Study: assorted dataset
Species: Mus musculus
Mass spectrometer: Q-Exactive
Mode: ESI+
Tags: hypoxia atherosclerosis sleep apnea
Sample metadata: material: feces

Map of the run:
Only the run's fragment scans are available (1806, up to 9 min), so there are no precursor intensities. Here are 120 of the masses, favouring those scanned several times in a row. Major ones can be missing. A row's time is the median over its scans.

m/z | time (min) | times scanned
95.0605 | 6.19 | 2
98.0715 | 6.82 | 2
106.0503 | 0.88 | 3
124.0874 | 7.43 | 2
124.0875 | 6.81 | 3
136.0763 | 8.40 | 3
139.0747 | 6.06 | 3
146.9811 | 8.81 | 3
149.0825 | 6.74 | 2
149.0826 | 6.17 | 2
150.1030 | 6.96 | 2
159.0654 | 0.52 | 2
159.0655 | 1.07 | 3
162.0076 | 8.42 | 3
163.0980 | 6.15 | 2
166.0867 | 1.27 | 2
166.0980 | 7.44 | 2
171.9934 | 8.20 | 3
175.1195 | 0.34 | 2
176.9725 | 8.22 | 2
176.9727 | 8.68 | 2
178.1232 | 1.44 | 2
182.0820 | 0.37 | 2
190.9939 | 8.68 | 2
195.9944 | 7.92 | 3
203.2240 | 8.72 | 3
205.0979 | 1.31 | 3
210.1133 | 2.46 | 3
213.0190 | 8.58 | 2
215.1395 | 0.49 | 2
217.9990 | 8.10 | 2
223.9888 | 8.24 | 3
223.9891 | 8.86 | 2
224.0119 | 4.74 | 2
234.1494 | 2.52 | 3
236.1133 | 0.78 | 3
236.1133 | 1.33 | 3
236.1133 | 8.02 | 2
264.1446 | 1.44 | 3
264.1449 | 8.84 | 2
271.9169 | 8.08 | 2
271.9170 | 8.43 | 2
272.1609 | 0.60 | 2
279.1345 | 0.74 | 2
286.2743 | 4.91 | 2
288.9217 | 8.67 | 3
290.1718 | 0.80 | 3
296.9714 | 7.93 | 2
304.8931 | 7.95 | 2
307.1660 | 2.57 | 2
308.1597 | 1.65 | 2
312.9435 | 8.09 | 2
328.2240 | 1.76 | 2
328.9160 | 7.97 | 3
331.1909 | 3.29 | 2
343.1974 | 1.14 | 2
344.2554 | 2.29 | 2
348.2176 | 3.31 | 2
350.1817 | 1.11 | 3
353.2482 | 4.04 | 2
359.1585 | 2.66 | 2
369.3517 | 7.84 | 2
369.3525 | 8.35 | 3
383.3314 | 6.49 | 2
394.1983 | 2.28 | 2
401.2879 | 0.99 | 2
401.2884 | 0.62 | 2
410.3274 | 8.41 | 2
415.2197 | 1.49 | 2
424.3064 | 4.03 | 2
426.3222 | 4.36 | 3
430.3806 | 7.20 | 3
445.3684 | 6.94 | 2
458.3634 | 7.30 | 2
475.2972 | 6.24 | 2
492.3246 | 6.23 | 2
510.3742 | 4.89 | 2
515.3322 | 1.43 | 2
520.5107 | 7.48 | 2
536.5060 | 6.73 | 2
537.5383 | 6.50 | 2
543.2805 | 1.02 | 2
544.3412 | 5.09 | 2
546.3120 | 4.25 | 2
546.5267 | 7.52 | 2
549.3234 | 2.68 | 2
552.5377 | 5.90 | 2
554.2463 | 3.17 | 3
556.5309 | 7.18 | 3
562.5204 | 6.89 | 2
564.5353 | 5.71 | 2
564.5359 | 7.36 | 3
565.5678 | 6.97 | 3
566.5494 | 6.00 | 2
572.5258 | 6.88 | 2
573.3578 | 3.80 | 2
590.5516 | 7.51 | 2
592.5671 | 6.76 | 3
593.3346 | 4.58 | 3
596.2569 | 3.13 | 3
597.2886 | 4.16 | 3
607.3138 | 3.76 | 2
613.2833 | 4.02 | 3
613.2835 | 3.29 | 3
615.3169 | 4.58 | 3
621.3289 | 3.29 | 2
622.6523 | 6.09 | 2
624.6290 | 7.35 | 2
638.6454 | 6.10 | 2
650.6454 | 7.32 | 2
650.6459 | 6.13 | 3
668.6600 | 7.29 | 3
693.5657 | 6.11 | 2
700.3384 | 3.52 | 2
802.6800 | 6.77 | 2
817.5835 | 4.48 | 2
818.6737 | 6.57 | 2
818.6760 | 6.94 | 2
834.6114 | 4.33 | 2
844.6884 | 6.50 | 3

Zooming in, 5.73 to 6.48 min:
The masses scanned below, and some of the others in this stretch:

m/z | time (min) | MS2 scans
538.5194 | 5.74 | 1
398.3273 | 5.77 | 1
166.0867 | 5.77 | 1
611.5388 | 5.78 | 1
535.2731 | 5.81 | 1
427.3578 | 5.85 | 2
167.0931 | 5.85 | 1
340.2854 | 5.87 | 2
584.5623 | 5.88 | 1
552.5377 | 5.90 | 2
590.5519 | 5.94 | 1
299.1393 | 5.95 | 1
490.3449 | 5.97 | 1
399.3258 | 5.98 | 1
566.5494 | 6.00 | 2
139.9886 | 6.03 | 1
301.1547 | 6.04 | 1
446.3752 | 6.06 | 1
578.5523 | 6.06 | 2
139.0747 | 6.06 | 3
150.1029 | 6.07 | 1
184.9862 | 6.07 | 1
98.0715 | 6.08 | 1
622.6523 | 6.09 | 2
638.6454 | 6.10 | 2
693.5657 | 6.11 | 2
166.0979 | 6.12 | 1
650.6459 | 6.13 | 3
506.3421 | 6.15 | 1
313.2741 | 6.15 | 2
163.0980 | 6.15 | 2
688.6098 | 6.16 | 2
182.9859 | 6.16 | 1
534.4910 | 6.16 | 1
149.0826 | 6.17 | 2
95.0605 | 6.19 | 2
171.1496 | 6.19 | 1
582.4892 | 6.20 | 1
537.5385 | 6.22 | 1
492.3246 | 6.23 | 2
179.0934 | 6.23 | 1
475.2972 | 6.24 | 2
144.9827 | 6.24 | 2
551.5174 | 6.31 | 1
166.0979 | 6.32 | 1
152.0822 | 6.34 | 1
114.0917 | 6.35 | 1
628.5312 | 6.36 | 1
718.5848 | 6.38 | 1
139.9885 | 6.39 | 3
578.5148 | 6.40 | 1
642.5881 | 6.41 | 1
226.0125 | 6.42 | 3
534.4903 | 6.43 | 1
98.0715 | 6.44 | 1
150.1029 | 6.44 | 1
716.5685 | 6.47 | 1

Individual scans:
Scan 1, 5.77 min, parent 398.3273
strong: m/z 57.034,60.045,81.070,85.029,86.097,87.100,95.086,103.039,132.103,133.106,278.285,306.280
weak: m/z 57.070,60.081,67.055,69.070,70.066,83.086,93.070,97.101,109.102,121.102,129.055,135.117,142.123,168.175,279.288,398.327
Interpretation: Best ion formula, uncertain: C23H44NO4+.
Peak assignments:
- 57.034 = C3H5O+
- 57.070 = C4H9+
- 60.045 = C2H6NO+
- 60.081 = C3H10N+
- 67.055 = C5H7+
- 69.070 = C5H9+
- 70.066 = C4H8N+
- 81.070 = C6H9+
- 83.086 = C6H11+
- 85.029 = C4H5O2+
- 86.097 = C5H12N+
- 93.070 = C7H9+
- 95.086 = C7H11+
- 97.101 = C7H13+
- 103.039 = C4H7O3+
- 109.102 = C8H13+
- 121.102 = C9H13+
- 129.055 = C6H9O3+
- 132.103 = C6H14NO2+
- 135.117 = C10H15+
- 142.123 = C8H16NO+
- 168.175 = C11H22N+
- 278.285 = C19H36N+
- 306.280 = C20H36NO+
- 398.327 = C23H44NO4+ (precursor)

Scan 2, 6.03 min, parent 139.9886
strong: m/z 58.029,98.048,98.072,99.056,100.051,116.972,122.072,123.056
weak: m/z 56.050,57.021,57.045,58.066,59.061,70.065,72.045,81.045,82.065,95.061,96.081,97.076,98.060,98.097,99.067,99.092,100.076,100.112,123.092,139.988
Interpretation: No formula scored well. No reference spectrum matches.

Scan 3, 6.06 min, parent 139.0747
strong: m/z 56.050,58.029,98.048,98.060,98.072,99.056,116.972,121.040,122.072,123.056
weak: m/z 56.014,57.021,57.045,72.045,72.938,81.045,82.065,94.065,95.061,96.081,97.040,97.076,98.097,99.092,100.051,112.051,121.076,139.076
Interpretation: Fragments with one fitting formula: 123.056 C6H7N2O+, 122.072 C6H8N3+, 112.051 C4H6N3O+, 100.051 C3H6N3O+, 99.056 C4H7N2O+, 98.072 C4H8N3+, 98.060 C5H8NO+, 97.076 C5H9N2+, 97.040 C4H5N2O+, 95.061 C5H7N2+, 94.065 C6H8N+, 82.065 C5H8N+, 81.045 C4H5N2+, 72.045 C3H6NO+. No formula scored well. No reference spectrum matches.

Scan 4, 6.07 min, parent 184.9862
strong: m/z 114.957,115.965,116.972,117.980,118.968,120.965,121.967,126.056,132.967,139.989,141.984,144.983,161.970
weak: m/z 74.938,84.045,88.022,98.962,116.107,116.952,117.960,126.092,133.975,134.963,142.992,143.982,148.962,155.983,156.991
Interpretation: Reads as inorganic or metal-containing ion.

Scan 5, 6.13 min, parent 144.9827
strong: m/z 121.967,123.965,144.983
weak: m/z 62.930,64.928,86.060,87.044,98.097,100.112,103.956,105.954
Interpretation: Reads as inorganic or metal-containing ion.

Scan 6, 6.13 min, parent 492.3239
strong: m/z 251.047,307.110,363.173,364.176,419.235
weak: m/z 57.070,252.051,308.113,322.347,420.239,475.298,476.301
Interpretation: [M+NH4]+ of C28H43O4P; best candidate, uncertain: bis(2,4-ditert-butylphenyl) hydrogen phosphate, CC(C)(C)c1ccc(OP(=O)(O)Oc2ccc(C(C)(C)C)cc2C(C)(C)C)c(C(C)(C)C)c1. Class: Organic phosphoric acids and derivatives.
Candidates for C28H43O4P [M+NH4]+, with the chance of each:
- bis(2,4-ditert-butylphenyl) hydrogen phosphate, CC(C)(C)c1ccc(OP(=O)(O)Oc2ccc(C(C)(C)C)cc2C(C)(C)C)c(C(C)(C)C)c1, p=64%
- bis(2,6-ditert-butylphenyl) hydrogen phosphate, CC(C)(C)c1cccc(C(C)(C)C)c1OP(=O)(O)Oc1c(C(C)(C)C)cccc1C(C)(C)C, p=4%
- bis(3,5-ditert-butylphenyl) hydrogen phosphate, CC(C)(C)c1cc(OP(=O)(O)Oc2cc(C(C)(C)C)cc(C(C)(C)C)c2)cc(C(C)(C)C)c1, p=3%
- none of these, p=29%
Peak assignments:
- 57.070 = C4H9+
- 251.047 = C12H12O4P+
- 307.110 = C16H20O4P+
- 363.173 = C20H28O4P+
- 419.235 = C24H36O4P+
- 475.298 = C28H44O4P+

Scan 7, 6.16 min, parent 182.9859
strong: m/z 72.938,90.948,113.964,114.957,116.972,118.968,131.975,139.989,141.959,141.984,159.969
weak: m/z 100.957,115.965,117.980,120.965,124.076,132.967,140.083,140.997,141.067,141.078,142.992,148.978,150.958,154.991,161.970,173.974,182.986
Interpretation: Reads as inorganic or metal-containing ion.

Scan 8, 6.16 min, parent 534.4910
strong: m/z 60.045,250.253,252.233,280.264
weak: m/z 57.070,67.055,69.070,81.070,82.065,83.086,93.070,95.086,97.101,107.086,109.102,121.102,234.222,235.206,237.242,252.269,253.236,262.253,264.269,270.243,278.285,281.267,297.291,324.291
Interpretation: Best ion formula, uncertain: C34H64NO3+. The call may need more than this one scan.
Peak assignments:
- 57.070 = C4H9+
- 60.045 = C2H6NO+
- 67.055 = C5H7+
- 69.070 = C5H9+
- 81.070 = C6H9+
- 82.065 = C5H8N+
- 83.086 = C6H11+
- 93.070 = C7H9+
- 95.086 = C7H11+
- 97.101 = C7H13+
- 107.086 = C8H11+
- 109.102 = C8H13+
- 121.102 = C9H13+
- 234.222 = C16H28N+
- 235.206 = C16H27O+
- 250.253 = C17H32N+
- 252.233 = C16H30NO+
- 252.269 = C17H34N+
- 262.253 = C18H32N+
- 264.269 = C18H34N+
- 270.243 = C16H32NO2+
- 278.285 = C19H36N+
- 280.264 = C18H34NO+
- 324.291 = C20H38NO2+

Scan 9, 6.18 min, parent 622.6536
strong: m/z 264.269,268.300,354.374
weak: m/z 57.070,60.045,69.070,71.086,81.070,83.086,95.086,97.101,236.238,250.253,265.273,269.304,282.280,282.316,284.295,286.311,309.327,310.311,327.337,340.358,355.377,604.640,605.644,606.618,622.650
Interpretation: Fragments with one fitting formula: 97.101 C7H13+, 83.086 C6H11+, 81.070 C6H9+, 71.086 C5H11+, 69.070 C5H9+, 60.045 C2H6NO+, 57.070 C4H9+. No formula scored well. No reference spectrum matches.

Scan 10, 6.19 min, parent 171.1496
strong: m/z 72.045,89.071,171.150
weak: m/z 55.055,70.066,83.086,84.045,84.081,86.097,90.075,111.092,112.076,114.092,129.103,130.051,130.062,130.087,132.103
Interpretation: Ion C9H19N2O+, likely [M+H]+ of C9H18N2O; structure open.
Candidates for C9H18N2O [M+H]+, with the chance of each:
- 3-Cyclohexyl-1,1-dimethylurea, CN(C)C(=O)NC1CCCCC1, p=45%
- none of these, p=55%
Peak assignments:
- 55.055 = C4H7+
- 72.045 = C3H6NO+
- 83.086 = C6H11+
- 84.045 = C4H6NO+
- 86.097 = C5H12N+
- 89.071 = C3H9N2O+
- 112.076 = C6H10NO+
- 171.150 = C9H19N2O+ (precursor)

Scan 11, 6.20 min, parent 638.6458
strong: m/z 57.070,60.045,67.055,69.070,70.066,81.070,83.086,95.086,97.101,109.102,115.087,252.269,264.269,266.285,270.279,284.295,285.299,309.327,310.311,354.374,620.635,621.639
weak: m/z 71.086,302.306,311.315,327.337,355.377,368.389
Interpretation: Ion C41H84NO3+, likely [M+H]+ of C41H83NO3; structure open. A better scan would help confirm this.
Peak assignments:
- 57.070 = C4H9+
- 60.045 = C2H6NO+
- 67.055 = C5H7+
- 69.070 = C5H9+
- 70.066 = C4H8N+
- 71.086 = C5H11+
- 81.070 = C6H9+
- 83.086 = C6H11+
- 95.086 = C7H11+
- 97.101 = C7H13+
- 109.102 = C8H13+
- 252.269 = C17H34N+
- 264.269 = C18H34N+
- 266.285 = C18H36N+
- 270.279 = C17H36NO+
- 284.295 = C18H38NO+
- 302.306 = C18H40NO2+
- 310.311 = C20H40NO+
- 354.374 = C23H48NO+
- 368.389 = C24H50NO+
- 620.635 = C41H82NO2+

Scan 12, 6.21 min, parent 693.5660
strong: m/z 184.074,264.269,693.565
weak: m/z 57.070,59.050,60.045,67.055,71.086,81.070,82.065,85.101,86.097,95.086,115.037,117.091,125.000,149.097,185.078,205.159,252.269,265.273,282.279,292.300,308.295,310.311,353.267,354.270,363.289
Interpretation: Fragments with one fitting formula: 149.097 C10H13O+, 117.091 C6H13O2+, 95.086 C7H11+, 86.097 C5H12N+, 85.101 C6H13+, 82.065 C5H8N+, 81.070 C6H9+, 71.086 C5H11+, 67.055 C5H7+, 60.045 C2H6NO+, 59.050 C3H7O+, 57.070 C4H9+. No formula scored well. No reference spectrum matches.

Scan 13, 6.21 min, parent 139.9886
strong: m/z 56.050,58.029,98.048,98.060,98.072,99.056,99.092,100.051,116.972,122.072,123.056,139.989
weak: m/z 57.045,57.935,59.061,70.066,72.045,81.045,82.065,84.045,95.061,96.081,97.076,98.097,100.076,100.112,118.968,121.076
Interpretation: No formula scored well. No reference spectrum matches.

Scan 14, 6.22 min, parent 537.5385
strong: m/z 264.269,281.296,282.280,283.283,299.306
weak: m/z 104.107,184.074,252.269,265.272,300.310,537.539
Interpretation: Best ion formula, uncertain: C34H69N2O2+.
Candidates for C34H68N2O2 [M+H]+, with the chance of each:
- N-[2-(hexadecanoylamino)ethyl]hexadecanamide, CCCCCCCCCCCCCCCC(=O)NCCNC(=O)CCCCCCCCCCCCCCC, p=33%
- N-(2-aminoethyl)-N-hexadecanoylhexadecanamide, CCCCCCCCCCCCCCCC(=O)N(CCN)C(=O)CCCCCCCCCCCCCCC, p=4%
- none of these, p=63%
Peak assignments:
- 264.269 = C18H34N+
- 281.296 = C18H37N2+
- 282.280 = C18H36NO+
- 299.306 = C18H39N2O+
- 537.539 = C34H69N2O2+ (precursor)

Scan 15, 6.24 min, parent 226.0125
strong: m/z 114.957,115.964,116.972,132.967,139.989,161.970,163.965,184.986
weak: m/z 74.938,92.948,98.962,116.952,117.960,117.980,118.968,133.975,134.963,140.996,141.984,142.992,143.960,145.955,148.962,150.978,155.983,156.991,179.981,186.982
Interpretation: Reads as inorganic or metal-containing ion.

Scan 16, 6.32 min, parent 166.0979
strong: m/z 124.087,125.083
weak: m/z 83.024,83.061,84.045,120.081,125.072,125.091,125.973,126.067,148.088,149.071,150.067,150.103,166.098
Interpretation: Ion C8H12N3O+, likely [M+H]+ of C8H11N3O; structure open.
Candidates for C8H11N3O [M+H]+, with the chance of each:
- N-(2,5-dimethylpyrimidin-4-yl)acetamide, CC(=O)Nc1nc(C)ncc1C (in silico), p=9%
- CC(=O)Nc1cnc(C)nc1C (in silico), p=4%
- CC(=O)Nc1nc(C)cnc1C (in silico), p=4%
- none of these, p=83%
Peak assignments:
- 83.061 = C4H7N2+
- 124.087 = C6H10N3+
- 125.072 = C6H9N2O+
- 126.067 = C5H8N3O+
- 149.071 = C8H9N2O+
- 150.067 = C7H8N3O+
- 166.098 = C8H12N3O+ (precursor)

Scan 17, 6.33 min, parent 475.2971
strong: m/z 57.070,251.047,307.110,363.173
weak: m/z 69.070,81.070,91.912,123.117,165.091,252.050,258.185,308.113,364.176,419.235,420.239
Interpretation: Appears at about the same time as scan 6, and the two masses fit one molecule, C28H43O4P, as [M+NH4]+ there and [M+H]+ here. The ion is then C28H44O4P+.
Peak assignments:
- 57.070 = C4H9+
- 81.070 = C6H9+
- 251.047 = C12H12O4P+
- 307.110 = C16H20O4P+
- 363.173 = C20H28O4P+
- 419.235 = C24H36O4P+

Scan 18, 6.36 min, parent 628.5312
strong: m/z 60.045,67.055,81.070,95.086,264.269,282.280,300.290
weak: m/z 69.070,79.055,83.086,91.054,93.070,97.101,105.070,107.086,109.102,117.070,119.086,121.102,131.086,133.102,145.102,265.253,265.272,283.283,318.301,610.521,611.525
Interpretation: Best ion formula, uncertain: C40H70NO4+.
Peak assignments:
- 60.045 = C2H6NO+
- 67.055 = C5H7+
- 69.070 = C5H9+
- 79.055 = C6H7+
- 81.070 = C6H9+
- 83.086 = C6H11+
- 91.054 = C7H7+
- 93.070 = C7H9+
- 95.086 = C7H11+
- 97.101 = C7H13+
- 105.070 = C8H9+
- 107.086 = C8H11+
- 109.102 = C8H13+
- 117.070 = C9H9+
- 119.086 = C9H11+
- 121.102 = C9H13+
- 131.086 = C10H11+
- 133.102 = C10H13+
- 145.102 = C11H13+
- 264.269 = C18H34N+
- 265.253 = C18H33O+
- 282.280 = C18H36NO+
- 300.290 = C18H38NO2+
- 318.301 = C18H40NO3+
- 610.521 = C40H68NO3+

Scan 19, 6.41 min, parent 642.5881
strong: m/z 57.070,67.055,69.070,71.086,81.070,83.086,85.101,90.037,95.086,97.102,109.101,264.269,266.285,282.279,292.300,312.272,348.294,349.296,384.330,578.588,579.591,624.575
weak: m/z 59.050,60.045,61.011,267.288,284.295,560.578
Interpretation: Ion C39H80NO3S+, likely [M+H]+ of C39H79NO3S; structure open.
Peak assignments:
- 57.070 = C4H9+
- 59.050 = C3H7O+
- 60.045 = C2H6NO+
- 61.011 = C2H5S+
- 67.055 = C5H7+
- 69.070 = C5H9+
- 71.086 = C5H11+
- 81.070 = C6H9+
- 83.086 = C6H11+
- 85.101 = C6H13+
- 90.037 = C3H8NS+
- 95.086 = C7H11+
- 97.102 = C7H13+
- 109.101 = C8H13+
- 264.269 = C18H34N+
- 266.285 = C18H36N+
- 282.279 = C18H36NO+
- 284.295 = C18H38NO+
- 292.300 = C20H38N+
- 312.272 = C19H38NS+
- 348.294 = C19H42NO2S+
- 384.330 = C23H46NOS+
- 560.578 = C38H74NO+
- 578.588 = C38H76NO2+
- 624.575 = C39H78NO2S+

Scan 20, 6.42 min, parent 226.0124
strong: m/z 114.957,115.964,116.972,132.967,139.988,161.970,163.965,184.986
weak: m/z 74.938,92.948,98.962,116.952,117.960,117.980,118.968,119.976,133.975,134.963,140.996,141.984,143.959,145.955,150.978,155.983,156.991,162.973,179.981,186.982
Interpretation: Reads as inorganic or metal-containing ion.

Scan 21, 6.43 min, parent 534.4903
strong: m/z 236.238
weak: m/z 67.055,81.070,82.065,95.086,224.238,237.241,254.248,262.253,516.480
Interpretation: Tentatively the lipid Cer 34:3;O2 (C34H63NO3, [M+H]+).
Peak assignments:
- 82.065 = C5H8N+
- 224.238 = C15H30N+
- 236.238 = C16H30N+
- 254.248 = C16H32NO+

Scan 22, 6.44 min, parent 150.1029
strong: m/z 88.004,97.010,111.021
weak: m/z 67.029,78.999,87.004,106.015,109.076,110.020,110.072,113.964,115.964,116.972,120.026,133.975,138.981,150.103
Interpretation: Best ion formula, uncertain: C8H12N3+. The call may need more than this one scan. Some main peaks are unassigned, so the spectrum may be mixed.

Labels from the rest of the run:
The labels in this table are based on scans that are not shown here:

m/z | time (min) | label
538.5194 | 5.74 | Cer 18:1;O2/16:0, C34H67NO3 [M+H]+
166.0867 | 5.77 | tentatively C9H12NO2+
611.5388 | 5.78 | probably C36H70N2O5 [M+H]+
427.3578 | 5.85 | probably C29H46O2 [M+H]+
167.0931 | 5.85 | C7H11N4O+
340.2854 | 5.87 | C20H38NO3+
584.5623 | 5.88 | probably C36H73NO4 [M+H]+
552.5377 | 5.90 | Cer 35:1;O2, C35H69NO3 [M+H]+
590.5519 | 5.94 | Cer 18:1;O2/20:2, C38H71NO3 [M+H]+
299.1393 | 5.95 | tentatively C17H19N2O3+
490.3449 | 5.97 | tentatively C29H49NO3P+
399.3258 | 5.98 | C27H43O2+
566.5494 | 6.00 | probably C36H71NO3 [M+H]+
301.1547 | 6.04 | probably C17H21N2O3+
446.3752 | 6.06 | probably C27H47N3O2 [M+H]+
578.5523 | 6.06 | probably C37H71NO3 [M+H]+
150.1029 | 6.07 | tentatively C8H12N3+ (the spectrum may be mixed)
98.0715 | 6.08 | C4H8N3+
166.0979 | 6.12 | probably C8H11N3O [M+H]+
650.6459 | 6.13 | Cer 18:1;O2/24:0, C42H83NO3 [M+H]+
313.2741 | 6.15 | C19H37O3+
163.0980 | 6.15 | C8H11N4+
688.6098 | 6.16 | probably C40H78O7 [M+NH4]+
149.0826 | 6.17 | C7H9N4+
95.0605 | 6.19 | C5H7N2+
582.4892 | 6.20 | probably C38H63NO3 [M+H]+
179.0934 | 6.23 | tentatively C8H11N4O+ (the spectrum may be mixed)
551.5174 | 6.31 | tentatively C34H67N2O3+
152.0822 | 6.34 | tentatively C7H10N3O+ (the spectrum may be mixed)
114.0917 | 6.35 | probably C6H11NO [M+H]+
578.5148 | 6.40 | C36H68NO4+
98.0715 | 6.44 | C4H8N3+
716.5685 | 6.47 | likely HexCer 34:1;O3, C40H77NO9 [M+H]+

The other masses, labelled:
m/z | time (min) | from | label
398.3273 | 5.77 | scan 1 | tentatively C23H44NO4+
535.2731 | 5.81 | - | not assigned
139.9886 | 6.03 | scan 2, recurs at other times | not assigned (perhaps background, or a peak's tail)
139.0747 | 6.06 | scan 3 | not assigned
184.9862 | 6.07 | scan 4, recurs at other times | probably an inorganic or metal-containing ion (perhaps background, or a peak's tail)
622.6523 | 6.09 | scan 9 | not assigned
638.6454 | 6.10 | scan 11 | probably C41H83NO3 [M+H]+
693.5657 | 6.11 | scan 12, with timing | probably [M+Na]+ of the molecule that gives 688.6098 (C40H78O7)
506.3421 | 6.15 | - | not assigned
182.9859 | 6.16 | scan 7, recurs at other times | probably an inorganic or metal-containing ion (perhaps background, or a peak's tail)
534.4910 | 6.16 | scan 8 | tentatively C34H64NO3+
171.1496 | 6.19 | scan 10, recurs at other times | probably C9H18N2O [M+H]+ (perhaps background, or a peak's tail)
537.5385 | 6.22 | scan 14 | tentatively C34H69N2O2+
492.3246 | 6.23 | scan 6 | tentatively bis(2,4-ditert-butylphenyl) hydrogen phosphate, C28H43O4P [M+NH4]+, usually a lab contaminant
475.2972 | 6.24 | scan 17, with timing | probably [M+H]+ of the molecule that gives 492.3246 (C28H43O4P), usually a lab contaminant
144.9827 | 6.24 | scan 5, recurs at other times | probably an inorganic or metal-containing ion (perhaps background, or a peak's tail)
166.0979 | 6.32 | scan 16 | probably C8H11N3O [M+H]+
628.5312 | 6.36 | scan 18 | tentatively C40H70NO4+
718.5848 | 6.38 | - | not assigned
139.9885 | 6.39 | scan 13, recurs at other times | not assigned (perhaps background, or a peak's tail)
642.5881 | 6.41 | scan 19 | probably C39H79NO3S [M+H]+
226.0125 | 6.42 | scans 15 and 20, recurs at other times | probably an inorganic or metal-containing ion (perhaps background, or a peak's tail)
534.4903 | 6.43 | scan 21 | tentatively Cer 34:3;O2, C34H63NO3 [M+H]+
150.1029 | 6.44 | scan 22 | tentatively C8H12N3+ (the spectrum may be mixed)

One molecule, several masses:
- At 6.16 min, 2 masses probably come from one molecule, C40H78O7: 688.6098 [M+NH4]+ and 693.5657 [M+Na]+.
- At 6.23 min, 2 masses probably come from one molecule, tentatively bis(2,4-ditert-butylphenyl) hydrogen phosphate (C28H43O4P), usually a lab contaminant: 492.3246 [M+NH4]+ and 475.2972 [M+H]+.